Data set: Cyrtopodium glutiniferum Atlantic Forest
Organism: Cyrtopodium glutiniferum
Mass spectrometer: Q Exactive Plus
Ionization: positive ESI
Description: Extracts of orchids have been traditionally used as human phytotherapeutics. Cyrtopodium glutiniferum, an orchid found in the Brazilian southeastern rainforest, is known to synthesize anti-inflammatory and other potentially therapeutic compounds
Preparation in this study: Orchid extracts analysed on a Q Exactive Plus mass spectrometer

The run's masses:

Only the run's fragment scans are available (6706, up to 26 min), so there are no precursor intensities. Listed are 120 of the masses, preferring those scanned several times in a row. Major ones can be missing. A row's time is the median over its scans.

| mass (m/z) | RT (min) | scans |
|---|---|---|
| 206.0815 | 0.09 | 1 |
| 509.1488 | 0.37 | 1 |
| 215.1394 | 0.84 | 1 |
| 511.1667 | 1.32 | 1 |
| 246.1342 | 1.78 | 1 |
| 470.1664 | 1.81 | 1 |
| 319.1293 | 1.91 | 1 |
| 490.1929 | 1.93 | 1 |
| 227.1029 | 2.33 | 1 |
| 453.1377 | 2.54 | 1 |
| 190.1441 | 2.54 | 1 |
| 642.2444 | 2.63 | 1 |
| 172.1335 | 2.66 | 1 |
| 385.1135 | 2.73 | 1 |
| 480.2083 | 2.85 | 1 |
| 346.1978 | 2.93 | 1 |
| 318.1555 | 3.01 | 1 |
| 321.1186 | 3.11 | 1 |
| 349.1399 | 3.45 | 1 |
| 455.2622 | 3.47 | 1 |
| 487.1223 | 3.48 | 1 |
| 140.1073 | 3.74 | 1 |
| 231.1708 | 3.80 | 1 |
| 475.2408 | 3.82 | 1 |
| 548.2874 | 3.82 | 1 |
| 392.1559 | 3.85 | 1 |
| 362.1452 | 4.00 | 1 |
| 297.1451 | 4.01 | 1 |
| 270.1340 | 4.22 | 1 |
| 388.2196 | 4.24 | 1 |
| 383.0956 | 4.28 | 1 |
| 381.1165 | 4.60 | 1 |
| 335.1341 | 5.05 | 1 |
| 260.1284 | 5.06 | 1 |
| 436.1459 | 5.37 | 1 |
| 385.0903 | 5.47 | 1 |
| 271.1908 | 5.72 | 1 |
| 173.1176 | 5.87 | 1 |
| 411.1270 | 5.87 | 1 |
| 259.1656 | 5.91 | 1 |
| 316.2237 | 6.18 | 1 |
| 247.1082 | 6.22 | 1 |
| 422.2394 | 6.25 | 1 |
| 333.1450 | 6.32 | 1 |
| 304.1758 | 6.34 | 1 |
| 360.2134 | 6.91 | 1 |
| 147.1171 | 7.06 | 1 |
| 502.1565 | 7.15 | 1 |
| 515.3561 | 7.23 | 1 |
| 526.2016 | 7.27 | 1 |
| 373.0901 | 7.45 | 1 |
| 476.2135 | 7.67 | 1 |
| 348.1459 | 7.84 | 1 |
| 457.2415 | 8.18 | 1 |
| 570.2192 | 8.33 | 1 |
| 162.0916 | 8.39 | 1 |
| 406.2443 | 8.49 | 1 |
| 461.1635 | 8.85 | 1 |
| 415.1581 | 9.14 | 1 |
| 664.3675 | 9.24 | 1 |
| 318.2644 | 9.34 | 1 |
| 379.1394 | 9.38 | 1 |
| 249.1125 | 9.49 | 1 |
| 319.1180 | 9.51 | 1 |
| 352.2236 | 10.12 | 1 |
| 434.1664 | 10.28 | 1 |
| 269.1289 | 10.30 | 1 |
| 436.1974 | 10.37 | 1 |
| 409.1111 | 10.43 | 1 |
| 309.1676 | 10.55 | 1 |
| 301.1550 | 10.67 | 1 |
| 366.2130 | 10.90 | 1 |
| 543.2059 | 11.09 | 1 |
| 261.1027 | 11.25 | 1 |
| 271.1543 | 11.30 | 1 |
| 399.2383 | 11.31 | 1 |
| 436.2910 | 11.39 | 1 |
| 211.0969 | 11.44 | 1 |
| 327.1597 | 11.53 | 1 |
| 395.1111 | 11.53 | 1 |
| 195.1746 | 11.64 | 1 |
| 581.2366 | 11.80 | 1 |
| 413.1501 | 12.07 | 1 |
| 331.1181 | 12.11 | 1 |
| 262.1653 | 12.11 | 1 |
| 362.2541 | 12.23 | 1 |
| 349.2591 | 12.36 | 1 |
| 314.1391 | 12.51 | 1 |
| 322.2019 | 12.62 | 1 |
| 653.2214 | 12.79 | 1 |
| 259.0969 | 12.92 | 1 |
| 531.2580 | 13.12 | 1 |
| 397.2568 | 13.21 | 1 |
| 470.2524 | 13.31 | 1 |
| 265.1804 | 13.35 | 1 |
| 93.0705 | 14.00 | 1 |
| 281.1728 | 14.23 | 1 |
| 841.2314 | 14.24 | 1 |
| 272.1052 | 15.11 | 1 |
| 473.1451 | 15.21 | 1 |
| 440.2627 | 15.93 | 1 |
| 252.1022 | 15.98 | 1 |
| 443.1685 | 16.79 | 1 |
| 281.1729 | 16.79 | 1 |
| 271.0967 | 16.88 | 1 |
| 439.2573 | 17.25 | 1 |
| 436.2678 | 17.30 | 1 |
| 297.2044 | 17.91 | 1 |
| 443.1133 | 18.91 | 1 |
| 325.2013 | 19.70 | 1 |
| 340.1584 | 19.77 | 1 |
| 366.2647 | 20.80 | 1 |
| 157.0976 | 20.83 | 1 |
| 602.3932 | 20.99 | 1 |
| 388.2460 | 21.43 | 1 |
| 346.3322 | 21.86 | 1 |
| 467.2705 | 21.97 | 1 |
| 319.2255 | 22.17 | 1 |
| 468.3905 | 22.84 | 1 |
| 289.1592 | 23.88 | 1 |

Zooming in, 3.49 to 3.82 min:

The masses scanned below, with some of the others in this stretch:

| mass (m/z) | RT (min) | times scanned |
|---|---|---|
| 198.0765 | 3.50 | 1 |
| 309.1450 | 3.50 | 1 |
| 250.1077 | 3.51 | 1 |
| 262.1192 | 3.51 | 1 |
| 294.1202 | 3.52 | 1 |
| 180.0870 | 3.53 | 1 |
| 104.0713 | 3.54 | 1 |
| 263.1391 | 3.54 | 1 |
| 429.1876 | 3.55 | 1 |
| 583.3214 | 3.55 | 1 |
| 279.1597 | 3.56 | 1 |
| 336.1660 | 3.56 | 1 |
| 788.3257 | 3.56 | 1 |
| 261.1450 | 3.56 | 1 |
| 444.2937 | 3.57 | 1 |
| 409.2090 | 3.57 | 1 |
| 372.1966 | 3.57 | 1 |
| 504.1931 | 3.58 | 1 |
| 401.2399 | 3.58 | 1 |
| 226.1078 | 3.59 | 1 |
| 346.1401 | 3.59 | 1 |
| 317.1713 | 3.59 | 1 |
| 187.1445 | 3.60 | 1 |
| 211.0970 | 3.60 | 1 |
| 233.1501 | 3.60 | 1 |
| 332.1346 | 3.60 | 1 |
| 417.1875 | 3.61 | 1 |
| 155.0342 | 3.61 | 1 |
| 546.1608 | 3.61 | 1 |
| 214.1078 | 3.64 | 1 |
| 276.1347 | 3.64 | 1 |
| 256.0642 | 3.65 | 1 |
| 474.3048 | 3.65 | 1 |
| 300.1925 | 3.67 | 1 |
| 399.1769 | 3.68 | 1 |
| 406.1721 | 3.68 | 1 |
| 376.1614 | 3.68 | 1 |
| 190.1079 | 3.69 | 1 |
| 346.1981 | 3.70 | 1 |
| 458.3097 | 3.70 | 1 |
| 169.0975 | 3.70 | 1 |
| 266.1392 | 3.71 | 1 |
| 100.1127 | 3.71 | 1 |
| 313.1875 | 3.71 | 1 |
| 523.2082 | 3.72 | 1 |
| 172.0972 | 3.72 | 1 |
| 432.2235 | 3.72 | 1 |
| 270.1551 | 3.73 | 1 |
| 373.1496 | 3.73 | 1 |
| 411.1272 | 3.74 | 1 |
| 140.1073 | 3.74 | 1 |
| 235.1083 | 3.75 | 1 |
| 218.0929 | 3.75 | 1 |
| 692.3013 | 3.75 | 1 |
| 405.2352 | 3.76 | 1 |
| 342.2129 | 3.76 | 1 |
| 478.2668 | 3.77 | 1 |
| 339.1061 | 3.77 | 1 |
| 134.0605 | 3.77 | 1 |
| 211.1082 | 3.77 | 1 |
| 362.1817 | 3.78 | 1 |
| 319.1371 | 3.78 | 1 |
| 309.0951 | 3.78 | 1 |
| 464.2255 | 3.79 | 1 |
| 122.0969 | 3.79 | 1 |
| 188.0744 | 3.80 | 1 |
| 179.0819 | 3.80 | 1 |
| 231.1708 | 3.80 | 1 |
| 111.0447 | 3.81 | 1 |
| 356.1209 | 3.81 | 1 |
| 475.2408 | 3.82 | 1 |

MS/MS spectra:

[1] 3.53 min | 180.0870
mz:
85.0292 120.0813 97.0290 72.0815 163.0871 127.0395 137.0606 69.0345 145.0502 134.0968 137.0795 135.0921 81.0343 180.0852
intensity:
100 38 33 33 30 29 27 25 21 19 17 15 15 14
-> Composition C6H14NO5+; not identified further. Estimated probability 1.00.
Structure candidates, most likely first: 23% 2-amino-6-(hydroxymethyl)oxane-3,4,5-triol, NC1OC(CO)C(O)C(O)C1O as [M+H]+; 3% 1,6-anhydro-b-glucose, OC1C2COC(O2)C(O)C1O as [M+NH4]+; 74% none of these
Fragment ions: 145.0502: C6H9O4+ (H2O + NH3 lost); 127.0395: C6H7O3+ (2 H2O + NH3 lost); 97.0290: C5H5O2+; 85.0292: C4H5O2+; 81.0343: C5H5O+; 72.0815: C4H10N+; 69.0345: C4H5O+

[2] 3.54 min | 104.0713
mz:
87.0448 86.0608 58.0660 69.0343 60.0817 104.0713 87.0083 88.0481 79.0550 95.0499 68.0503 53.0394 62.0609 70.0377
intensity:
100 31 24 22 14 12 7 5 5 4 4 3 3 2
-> C4H10NO2+; most likely C4H9NO2 as [M+H]+. No structure assigned. Estimated probability 0.93.
Structure candidates for C4H9NO2 [M+H]+, most likely first: 36% gamma-Aminobutyric acid, NCCCC(=O)O; 64% none of these
Fragment ions: 104.0713: C4H10NO2+ precursor; 87.0448: C4H7O2+ (NH3 lost); 86.0608: C4H8NO+ (H2O lost); 69.0343: C4H5O+ (H2O + NH3 lost); 60.0817: C3H10N+ (CO2 lost); 58.0660: C3H8N+ (CH2O2 lost)

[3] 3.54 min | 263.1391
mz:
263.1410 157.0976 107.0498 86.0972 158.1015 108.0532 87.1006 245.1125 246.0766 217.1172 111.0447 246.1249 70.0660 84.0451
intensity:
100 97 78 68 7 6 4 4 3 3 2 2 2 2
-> C14H19N2O3+; most likely C14H18N2O3 as [M+H]+. No structure assigned. Estimated probability 0.86.
Fragment ions: 263.1410: C14H19N2O3+ precursor; 157.0976: C7H13N2O2+; 107.0498: C7H7O+; 86.0972: C5H12N+

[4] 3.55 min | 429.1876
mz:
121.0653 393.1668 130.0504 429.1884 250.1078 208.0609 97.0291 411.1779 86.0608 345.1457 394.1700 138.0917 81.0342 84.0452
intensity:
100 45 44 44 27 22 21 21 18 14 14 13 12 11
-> C19H29N2O9+; most likely C19H28N2O9 as [M+H]+. No structure assigned. Estimated probability 0.97.
Fragment ions: 429.1884: C19H29N2O9+ precursor; 411.1779: C19H27N2O8+ (H2O lost); 393.1668: C19H25N2O7+ (2 H2O lost); 345.1457: C18H21N2O5+; 250.1078: C13H16NO4+; 208.0609: C10H10NO4+; 138.0917: C8H12NO+; 130.0504: C5H8NO3+; 121.0653: C8H9O+; 97.0291: C5H5O2+; 86.0608: C4H8NO+; 84.0452: C4H6NO+; 81.0342: C5H5O+

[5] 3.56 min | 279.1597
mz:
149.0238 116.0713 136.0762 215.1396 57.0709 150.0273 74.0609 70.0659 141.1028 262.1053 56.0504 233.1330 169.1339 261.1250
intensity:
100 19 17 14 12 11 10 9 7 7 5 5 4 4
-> C16H23O4+; most likely C16H22O4 as [M+H]+. No structure assigned. Estimated probability 0.92. Likely class: Benzene and substituted derivatives.
Structure candidates for C16H22O4 [M+H]+, most likely first: 22% Octyl hydrogen phthalate, CCCCCCCCOC(=O)c1ccccc1C(=O)O; 11% Dibutyl phthalate, CCCCOC(=O)c1ccccc1C(=O)OCCCC; 10% Diisobutyl phthalate, CC(C)COC(=O)c1ccccc1C(=O)OCC(C)C; 57% none of these
Fragment ions: 149.0238: C8H5O3+; 57.0709: C4H9+

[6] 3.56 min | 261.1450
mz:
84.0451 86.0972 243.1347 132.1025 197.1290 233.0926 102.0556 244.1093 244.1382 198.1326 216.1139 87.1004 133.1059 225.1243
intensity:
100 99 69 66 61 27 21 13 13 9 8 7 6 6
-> C11H21N2O5+; most likely C11H20N2O5 as [M+H]+. No structure assigned. Estimated probability 0.97. Likely class: Carboxylic acids and derivatives.
Structure candidates for C11H20N2O5 [M+H]+, most likely first: 40% glutamylisoleucine, CCC(C)C(NC(=O)C(N)CCC(=O)O)C(=O)O; 3% Glu-Leu, CC(C)CC(NC(=O)C(N)CCC(=O)O)C(=O)O; 3% gamma-Glu-Ile, CCC(C)C(NC(=O)CCC(N)C(=O)O)C(=O)O; 54% none of these
Fragment ions: 243.1347: C11H19N2O4+ (H2O lost); 225.1243: C11H17N2O3+ (2 H2O lost); 197.1290: C10H17N2O2+ (CH2O2 + H2O lost); 132.1025: C6H14NO2+; 102.0556: C4H8NO2+; 86.0972: C5H12N+; 84.0451: C4H6NO+

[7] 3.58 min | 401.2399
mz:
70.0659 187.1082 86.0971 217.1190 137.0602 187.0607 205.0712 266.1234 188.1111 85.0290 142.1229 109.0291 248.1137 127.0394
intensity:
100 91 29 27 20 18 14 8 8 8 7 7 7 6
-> C18H33N4O6+; most likely C18H32N4O6 as [M+H]+. No structure assigned. Estimated probability 1.00.
Fragment ions: 248.1137: C10H18NO6+; 217.1190: C9H17N2O4+; 205.0712: C8H13O6+; 187.1082: C8H15N2O3+; 187.0607: C8H11O5+; 142.1229: C8H16NO+; 137.0602: C8H9O2+; 127.0394: C6H7O3+; 109.0291: C6H5O2+; 86.0971: C5H12N+; 85.0290: C4H5O2+; 70.0659: C4H8N+

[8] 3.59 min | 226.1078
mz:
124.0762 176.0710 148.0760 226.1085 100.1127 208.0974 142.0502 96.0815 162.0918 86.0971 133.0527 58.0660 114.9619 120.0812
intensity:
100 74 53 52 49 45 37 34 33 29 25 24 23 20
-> C11H16NO4+; most likely C11H15NO4 as [M+H]+. No structure assigned. Estimated probability 0.87.
Fragment ions: 226.1085: C11H16NO4+ precursor; 208.0974: C11H14NO3+ (H2O lost); 176.0710: C10H10NO2+; 162.0918: C10H12NO+ (CH2O2 + H2O lost); 148.0760: C9H10NO+ (C2H6O3 lost); 142.0502: C6H8NO3+ (C5H8O lost); 133.0527: C8H7NO+•; 124.0762: C7H10NO+; 120.0812: C8H10N+; 96.0815: C6H10N+; 86.0971: C5H12N+; 58.0660: C3H8N+

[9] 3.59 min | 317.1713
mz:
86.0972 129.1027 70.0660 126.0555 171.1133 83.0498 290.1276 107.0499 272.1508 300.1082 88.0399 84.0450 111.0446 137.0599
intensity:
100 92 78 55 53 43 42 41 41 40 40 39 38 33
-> Composition C14H25N2O6+; not identified further. Estimated probability 0.97.
Fragment ions: 272.1508: C13H22NO5+ (CH3NO lost); 171.1133: C8H15N2O2+; 137.0599: C8H9O2+; 129.1027: C6H13N2O+; 126.0555: C6H8NO2+; 111.0446: C6H7O2+; 107.0499: C7H7O+; 88.0399: C3H6NO2+; 86.0972: C5H12N+; 84.0450: C4H6NO+; 83.0498: C5H7O+; 70.0660: C4H8N+

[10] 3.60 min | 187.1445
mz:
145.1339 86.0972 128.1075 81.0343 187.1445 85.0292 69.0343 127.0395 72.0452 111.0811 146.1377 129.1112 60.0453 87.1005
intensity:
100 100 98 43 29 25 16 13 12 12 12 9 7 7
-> C9H19N2O2+; most likely C9H18N2O2 as [M+H]+. No structure assigned. Estimated probability 0.98. Likely class: Carboxylic acids and derivatives.
Fragment ions: 187.1445: C9H19N2O2+ precursor; 145.1339: C7H17N2O+ (C2H2O lost); 128.1075: C7H14NO+ (C2H5NO lost); 111.0811: C7H11O+ (C2H8N2O lost); 86.0972: C5H12N+; 85.0292: C4H5O2+; 81.0343: C5H5O+; 72.0452: C3H6NO+; 69.0343: C4H5O+; 60.0453: C2H6NO+

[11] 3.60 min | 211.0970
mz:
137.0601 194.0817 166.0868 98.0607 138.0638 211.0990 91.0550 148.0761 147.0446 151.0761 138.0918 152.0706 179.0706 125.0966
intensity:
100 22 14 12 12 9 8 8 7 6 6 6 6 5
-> C11H15O4+; most likely C11H14O4 as [M+H]+. No structure assigned. Estimated probability 0.94.
Structure candidates for C11H14O4 [M+H]+, most likely first: 14% COC(=O)CCc1ccc(O)c(OC)c1; 86% none of these
Fragment ions: 211.0990: C11H15O4+ precursor; 179.0706: C10H11O3+ (CH4O lost); 151.0761: C9H11O2+ (C2H4O2 lost); 147.0446: C9H7O2+; 137.0601: C8H9O2+ (C3H6O2 lost); 125.0966: C8H13O+ (C3H2O3 lost); 91.0550: C7H7+

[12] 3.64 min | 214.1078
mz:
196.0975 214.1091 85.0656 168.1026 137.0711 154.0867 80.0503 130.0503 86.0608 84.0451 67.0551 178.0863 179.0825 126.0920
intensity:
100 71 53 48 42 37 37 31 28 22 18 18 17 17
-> Composition C10H16NO4+; not identified further. Estimated probability 1.00.
Fragment ions: 214.1091: C10H16NO4+ precursor; 196.0975: C10H14NO3+ (H2O lost); 178.0863: C10H12NO2+ (2 H2O lost); 168.1026: C9H14NO2+ (CH2O2 lost); 154.0867: C8H12NO2+ (C2H4O2 lost); 130.0503: C5H8NO3+ (C5H8O lost); 126.0920: C7H12NO+ (C3H4O3 lost); 86.0608: C4H8NO+; 85.0656: C5H9O+; 84.0451: C4H6NO+; 80.0503: C5H6N+; 67.0551: C5H7+

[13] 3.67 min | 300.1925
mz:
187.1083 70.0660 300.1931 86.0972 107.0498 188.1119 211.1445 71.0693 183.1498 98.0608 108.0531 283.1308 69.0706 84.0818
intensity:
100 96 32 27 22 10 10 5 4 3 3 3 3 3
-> C14H26N3O4+; most likely C14H25N3O4 as [M+H]+. No structure assigned. Estimated probability 0.99.
Fragment ions: 300.1931: C14H26N3O4+ precursor; 211.1445: C11H19N2O2+ (C3H7NO2 lost); 187.1083: C8H15N2O3+; 183.1498: C10H19N2O+; 107.0498: C7H7O+; 86.0972: C5H12N+; 70.0660: C4H8N+

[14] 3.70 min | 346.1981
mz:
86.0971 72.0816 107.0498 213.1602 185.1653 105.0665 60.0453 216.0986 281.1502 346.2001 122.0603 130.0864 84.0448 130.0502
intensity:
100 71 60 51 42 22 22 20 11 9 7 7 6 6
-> C15H28N3O6+; most likely C15H27N3O6 as [M+H]+. No structure assigned. Estimated probability 0.96.
Structure candidates for C15H27N3O6 [M+H]+, most likely first: 11% Val-Leu-Asp, CC(C)CC(NC(=O)C(N)C(C)C)C(=O)NC(CC(=O)O)C(=O)O; 5% Val-Ile-Asp, CCC(C)C(NC(=O)C(N)C(C)C)C(=O)NC(CC(=O)O)C(=O)O; 3% Leu-Val-Asp, CC(C)CC(N)C(=O)NC(C(=O)NC(CC(=O)O)C(=O)O)C(C)C; 81% none of these
Fragment ions: 346.2001: C15H28N3O6+ precursor; 281.1502: C14H21N2O4+; 216.0986: C8H14N3O4+; 213.1602: C11H21N2O2+; 185.1653: C10H21N2O+; 130.0864: C6H12NO2+; 130.0502: C5H8NO3+; 122.0603: C7H8NO+; 107.0498: C7H7O+; 105.0665: C3H9N2O2+; 86.0971: C5H12N+; 84.0448: C4H6NO+; 72.0816: C4H10N+; 60.0453: C2H6NO+

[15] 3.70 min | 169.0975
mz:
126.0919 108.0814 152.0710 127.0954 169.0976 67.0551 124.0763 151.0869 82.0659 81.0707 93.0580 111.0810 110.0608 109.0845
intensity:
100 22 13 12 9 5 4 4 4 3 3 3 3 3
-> Composition C8H13N2O2+; not identified further. Estimated probability 1.00.
Fragment ions: 169.0976: C8H13N2O2+ precursor; 152.0710: C8H10NO2+ (NH3 lost); 126.0919: C7H12NO+ (HNCO lost); 124.0763: C7H10NO+ (CH3NO lost); 108.0814: C7H10N+ (CH3NO2 lost); 67.0551: C5H7+

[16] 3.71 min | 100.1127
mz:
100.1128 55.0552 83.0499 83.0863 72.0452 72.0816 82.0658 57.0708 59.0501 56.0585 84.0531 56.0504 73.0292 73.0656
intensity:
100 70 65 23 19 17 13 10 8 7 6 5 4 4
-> C6H14N+; most likely C6H13N as [M+H]+. No structure assigned. Estimated probability 0.95.
Fragment ions: 100.1128: C6H14N+ precursor; 83.0863: C6H11+ (NH3 lost); 72.0816: C4H10N+ (C2H4 lost); 57.0708: C4H9+ (C2H5N lost); 56.0504: C3H6N+ (C3H8 lost); 55.0552: C4H7+ (C2H7N lost)

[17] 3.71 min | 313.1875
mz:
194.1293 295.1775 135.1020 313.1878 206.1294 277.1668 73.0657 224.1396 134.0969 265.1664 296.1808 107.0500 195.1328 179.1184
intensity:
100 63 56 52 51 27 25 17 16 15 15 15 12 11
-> Ion formula probably C14H25N4O4+. Estimated probability 0.65.
Fragment ions: 313.1878: C14H25N4O4+ precursor; 295.1775: C14H23N4O3+ (H2O lost); 277.1668: C14H21N4O2+ (2 H2O lost); 265.1664: C13H21N4O2+ (CH4O2 lost); 224.1396: C11H18N3O2+ (C3H7NO2 lost); 206.1294: C11H16N3O+; 194.1293: C10H16N3O+; 179.1184: C10H15N2O+; 135.1020: C6H15O3+; 134.0969: C9H12N+; 107.0500: C7H7O+; 73.0657: C4H9O+

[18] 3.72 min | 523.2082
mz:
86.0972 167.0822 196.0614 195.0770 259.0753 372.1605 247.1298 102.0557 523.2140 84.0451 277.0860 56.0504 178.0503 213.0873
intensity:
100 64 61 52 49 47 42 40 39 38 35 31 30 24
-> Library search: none. Ranked ion formulas (unconfirmed): C20H35N4O10S+, score 0.25. Fragments with one fitting formula: 167.0822 C8H11N2O2+, 102.0557 C4H8NO2+, 86.0972 C5H12N+, 84.0451 C4H6NO+.

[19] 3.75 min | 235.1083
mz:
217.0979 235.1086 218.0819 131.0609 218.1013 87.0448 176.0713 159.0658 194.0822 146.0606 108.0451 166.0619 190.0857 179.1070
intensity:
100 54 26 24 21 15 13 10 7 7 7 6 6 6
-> Composition C12H15N2O3+; not identified further. Estimated probability 0.99.
Fragment ions: 235.1086: C12H15N2O3+ precursor; 218.0819: C12H12NO3+ (NH3 lost); 217.0979: C12H13N2O2+ (H2O lost); 194.0822: C10H12NO3+ (C2H3N lost); 179.1070: C11H15O2+ (CN2O lost); 176.0713: C10H10NO2+ (C2H5NO lost); 146.0606: C9H8NO+ (C3H7NO2 lost); 131.0609: C8H7N2+; 108.0451: C6H6NO+; 87.0448: C4H7O2+

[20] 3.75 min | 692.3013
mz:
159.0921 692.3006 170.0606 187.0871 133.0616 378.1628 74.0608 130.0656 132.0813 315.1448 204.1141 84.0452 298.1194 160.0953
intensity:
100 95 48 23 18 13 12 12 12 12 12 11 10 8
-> C29H42N9O11+; most likely C29H41N9O11 as [M+H]+. No structure assigned. Estimated probability 0.98. Likely class: Polypeptides.
Fragment ions: 692.3006: C29H42N9O11+ precursor; 315.1448: C15H23O7+; 298.1194: C16H16N3O3+; 204.1141: C11H14N3O+; 187.0871: C11H11N2O+; 170.0606: C11H8NO+; 159.0921: C10H11N2+; 133.0616: C4H9N2O3+; 132.0813: C9H10N+; 130.0656: C9H8N+; 84.0452: C4H6NO+; 74.0608: C3H8NO+

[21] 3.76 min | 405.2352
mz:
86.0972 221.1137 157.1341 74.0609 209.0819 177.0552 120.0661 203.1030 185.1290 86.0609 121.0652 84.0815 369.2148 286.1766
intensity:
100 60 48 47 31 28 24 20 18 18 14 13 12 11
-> C17H33N4O7+; most likely C17H32N4O7 as [M+H]+. No structure assigned. Estimated probability 1.00.
Fragment ions: 369.2148: C17H29N4O5+ (2 H2O lost); 221.1137: C8H17N2O5+; 209.0819: C11H13O4+; 203.1030: C8H15N2O4+; 185.1290: C9H17N2O2+; 177.0552: C10H9O3+; 157.1341: C8H17N2O+; 121.0652: C8H9O+; 120.0661: C4H10NO3+; 86.0972: C5H12N+; 86.0609: C4H8NO+; 84.0815: C5H10N+; 74.0609: C3H8NO+

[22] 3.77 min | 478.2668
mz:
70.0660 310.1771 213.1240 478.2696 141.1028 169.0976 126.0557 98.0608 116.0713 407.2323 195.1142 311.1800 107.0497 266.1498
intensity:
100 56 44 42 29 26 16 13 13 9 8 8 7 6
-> C23H36N5O6+; most likely C23H35N5O6 as [M+H]+. No structure assigned. Estimated probability 1.00. Likely class: Polypeptides.
Structure candidates for C23H35N5O6 [M+H]+, most likely first: 52% CC(N)C(=O)N1CCCC1C(=O)N1CCCC1C(=O)N1CCCC1C(=O)N1CCCC1C(=O)O; 48% none of these
Fragment ions: 478.2696: C23H36N5O6+ precursor; 310.1771: C15H24N3O4+; 213.1240: C10H17N2O3+; 195.1142: C10H15N2O2+; 169.0976: C8H13N2O2+; 141.1028: C7H13N2O+; 126.0557: C6H8NO2+; 116.0713: C5H10NO2+; 107.0497: C7H7O+; 98.0608: C5H8NO+; 70.0660: C4H8N+

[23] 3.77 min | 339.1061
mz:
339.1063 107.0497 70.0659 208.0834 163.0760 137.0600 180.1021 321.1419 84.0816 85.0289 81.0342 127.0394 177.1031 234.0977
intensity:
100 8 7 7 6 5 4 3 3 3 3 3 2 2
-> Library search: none. No confident formula. Fragments with one fitting formula: 127.0394 C6H7O3+, 107.0497 C7H7O+, 85.0289 C4H5O2+, 84.0816 C5H10N+, 81.0342 C5H5O+, 70.0659 C4H8N+.

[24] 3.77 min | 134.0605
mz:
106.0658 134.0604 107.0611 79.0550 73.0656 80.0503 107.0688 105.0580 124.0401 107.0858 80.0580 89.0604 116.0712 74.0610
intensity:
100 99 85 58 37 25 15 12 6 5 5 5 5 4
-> Composition C8H8NO+; not identified further. Estimated probability 1.00.
Fragment ions: 134.0604: C8H8NO+ precursor; 106.0658: C7H8N+ (CO lost); 105.0580: C7H7N+•; 80.0503: C5H6N+ (C3H2O lost); 79.0550: C6H7+ (C2HNO lost)

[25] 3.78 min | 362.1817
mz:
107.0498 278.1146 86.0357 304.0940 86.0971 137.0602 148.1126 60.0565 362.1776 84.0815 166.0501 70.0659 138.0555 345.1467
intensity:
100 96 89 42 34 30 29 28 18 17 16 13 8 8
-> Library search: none. No confident formula. Fragments with one fitting formula: 148.1126 C10H14N+, 138.0555 C7H8NO2+, 107.0498 C7H7O+, 86.0971 C5H12N+, 84.0815 C5H10N+, 70.0659 C4H8N+.

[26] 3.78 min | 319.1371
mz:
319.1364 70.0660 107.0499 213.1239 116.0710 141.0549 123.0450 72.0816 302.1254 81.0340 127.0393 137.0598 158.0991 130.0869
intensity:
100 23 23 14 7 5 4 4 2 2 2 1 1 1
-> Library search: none. No confident formula. Fragments with one fitting formula: 141.0549 C7H9O3+, 130.0869 C6H12NO2+, 127.0393 C6H7O3+, 123.0450 C7H7O2+, 116.0710 C5H10NO2+, 107.0499 C7H7O+, 81.0340 C5H5O+, 72.0816 C4H10N+, 70.0660 C4H8N+.

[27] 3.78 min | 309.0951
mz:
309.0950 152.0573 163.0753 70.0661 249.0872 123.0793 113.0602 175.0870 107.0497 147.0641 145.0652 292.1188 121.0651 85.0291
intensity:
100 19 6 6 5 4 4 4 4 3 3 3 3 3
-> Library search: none. No confident formula. Fragments with one fitting formula: 145.0652 C10H9O+, 121.0651 C8H9O+, 113.0602 C6H9O2+, 107.0497 C7H7O+, 85.0291 C4H5O2+.

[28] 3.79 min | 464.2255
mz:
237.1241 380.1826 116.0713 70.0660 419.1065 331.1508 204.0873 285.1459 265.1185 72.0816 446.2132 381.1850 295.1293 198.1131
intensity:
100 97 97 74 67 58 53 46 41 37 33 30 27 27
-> C19H34N3O10+; most likely C19H33N3O10 as [M+H]+. No structure assigned. Estimated probability 0.75.
Structure candidates for C19H33N3O10 [M+H]+, most likely first: 10% CC(C)C(NC(=O)C(CO)NCC(=O)C(O)C(O)C(O)CO)C(=O)N1CCCC1C(=O)O (in silico); 90% none of these
Fragment ions: 380.1826: C18H26N3O6+; 331.1508: C14H23N2O7+; 285.1459: C13H21N2O5+; 237.1241: C12H17N2O3+; 204.0873: C8H14NO5+; 198.1131: C10H16NO3+; 116.0713: C5H10NO2+; 72.0816: C4H10N+; 70.0660: C4H8N+

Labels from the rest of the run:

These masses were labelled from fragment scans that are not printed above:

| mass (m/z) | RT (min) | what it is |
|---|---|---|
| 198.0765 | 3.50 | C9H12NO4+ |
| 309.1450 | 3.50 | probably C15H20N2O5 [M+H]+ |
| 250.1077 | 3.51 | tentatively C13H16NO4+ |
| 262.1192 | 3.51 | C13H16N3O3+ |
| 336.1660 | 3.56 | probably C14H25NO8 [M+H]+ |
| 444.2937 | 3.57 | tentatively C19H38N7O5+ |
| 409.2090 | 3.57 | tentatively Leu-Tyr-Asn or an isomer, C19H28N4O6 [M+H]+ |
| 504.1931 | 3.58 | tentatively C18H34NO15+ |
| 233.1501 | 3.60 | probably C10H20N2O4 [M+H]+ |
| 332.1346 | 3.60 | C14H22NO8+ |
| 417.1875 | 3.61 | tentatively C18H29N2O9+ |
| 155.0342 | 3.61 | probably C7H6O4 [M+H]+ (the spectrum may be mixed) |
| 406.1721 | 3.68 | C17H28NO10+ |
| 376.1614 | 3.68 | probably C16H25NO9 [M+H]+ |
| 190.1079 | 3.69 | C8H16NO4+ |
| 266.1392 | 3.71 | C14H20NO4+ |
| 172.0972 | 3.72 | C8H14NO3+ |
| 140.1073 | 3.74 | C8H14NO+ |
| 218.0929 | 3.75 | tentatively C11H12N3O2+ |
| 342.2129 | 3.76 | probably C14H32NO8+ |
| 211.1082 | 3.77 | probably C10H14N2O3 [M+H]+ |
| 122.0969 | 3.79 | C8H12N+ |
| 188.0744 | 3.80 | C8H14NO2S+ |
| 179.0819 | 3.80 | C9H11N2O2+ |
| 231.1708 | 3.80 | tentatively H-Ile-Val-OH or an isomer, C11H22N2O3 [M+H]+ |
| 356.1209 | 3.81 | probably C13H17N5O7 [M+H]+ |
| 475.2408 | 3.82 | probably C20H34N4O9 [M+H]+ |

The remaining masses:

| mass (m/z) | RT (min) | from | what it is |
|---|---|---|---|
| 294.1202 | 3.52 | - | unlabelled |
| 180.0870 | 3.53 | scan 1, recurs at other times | C6H14NO5+ (perhaps background, or a peak's tail) |
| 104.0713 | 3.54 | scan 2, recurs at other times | probably C4H9NO2 [M+H]+ (perhaps background, or a peak's tail) |
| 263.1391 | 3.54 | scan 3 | probably C14H18N2O3 [M+H]+ |
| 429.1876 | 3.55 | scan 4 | probably C19H28N2O9 [M+H]+ |
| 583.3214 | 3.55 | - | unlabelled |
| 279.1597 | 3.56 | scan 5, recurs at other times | probably C16H22O4 [M+H]+ (perhaps background, or a peak's tail) |
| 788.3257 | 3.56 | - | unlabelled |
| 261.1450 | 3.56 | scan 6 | probably C11H20N2O5 [M+H]+ |
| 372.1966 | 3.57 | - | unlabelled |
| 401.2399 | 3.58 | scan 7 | probably C18H32N4O6 [M+H]+ |
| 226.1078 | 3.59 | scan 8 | probably C11H15NO4 [M+H]+ |
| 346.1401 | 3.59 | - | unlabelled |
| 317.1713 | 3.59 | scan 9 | C14H25N2O6+ |
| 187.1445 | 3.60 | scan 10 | probably C9H18N2O2 [M+H]+ |
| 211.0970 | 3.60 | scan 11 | probably C11H14O4 [M+H]+ |
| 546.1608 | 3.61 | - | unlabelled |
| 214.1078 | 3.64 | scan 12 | C10H16NO4+ |
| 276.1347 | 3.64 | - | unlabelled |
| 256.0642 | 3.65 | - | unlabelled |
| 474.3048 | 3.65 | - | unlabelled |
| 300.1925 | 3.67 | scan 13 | probably C14H25N3O4 [M+H]+ |
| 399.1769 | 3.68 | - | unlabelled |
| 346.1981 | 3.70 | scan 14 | probably C15H27N3O6 [M+H]+ |
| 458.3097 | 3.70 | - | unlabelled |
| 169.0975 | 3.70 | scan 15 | C8H13N2O2+ |
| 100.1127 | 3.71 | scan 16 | probably C6H13N [M+H]+ |
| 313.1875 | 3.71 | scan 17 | tentatively C14H25N4O4+ |
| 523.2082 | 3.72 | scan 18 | unlabelled |
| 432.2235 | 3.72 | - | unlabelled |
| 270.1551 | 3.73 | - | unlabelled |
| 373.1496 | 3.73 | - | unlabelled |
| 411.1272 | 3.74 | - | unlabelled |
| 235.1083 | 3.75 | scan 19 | C12H15N2O3+ |
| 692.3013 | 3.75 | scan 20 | probably C29H41N9O11 [M+H]+ |
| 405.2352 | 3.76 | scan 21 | probably C17H32N4O7 [M+H]+ |
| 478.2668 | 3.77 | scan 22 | probably C23H35N5O6 [M+H]+ |
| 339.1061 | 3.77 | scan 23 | unlabelled |
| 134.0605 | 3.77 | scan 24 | C8H8NO+ |
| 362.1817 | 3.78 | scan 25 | unlabelled |
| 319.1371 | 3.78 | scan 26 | unlabelled |
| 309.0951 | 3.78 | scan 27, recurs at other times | unlabelled (perhaps background, or a peak's tail) |
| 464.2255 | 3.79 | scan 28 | probably C19H33N3O10 [M+H]+ |
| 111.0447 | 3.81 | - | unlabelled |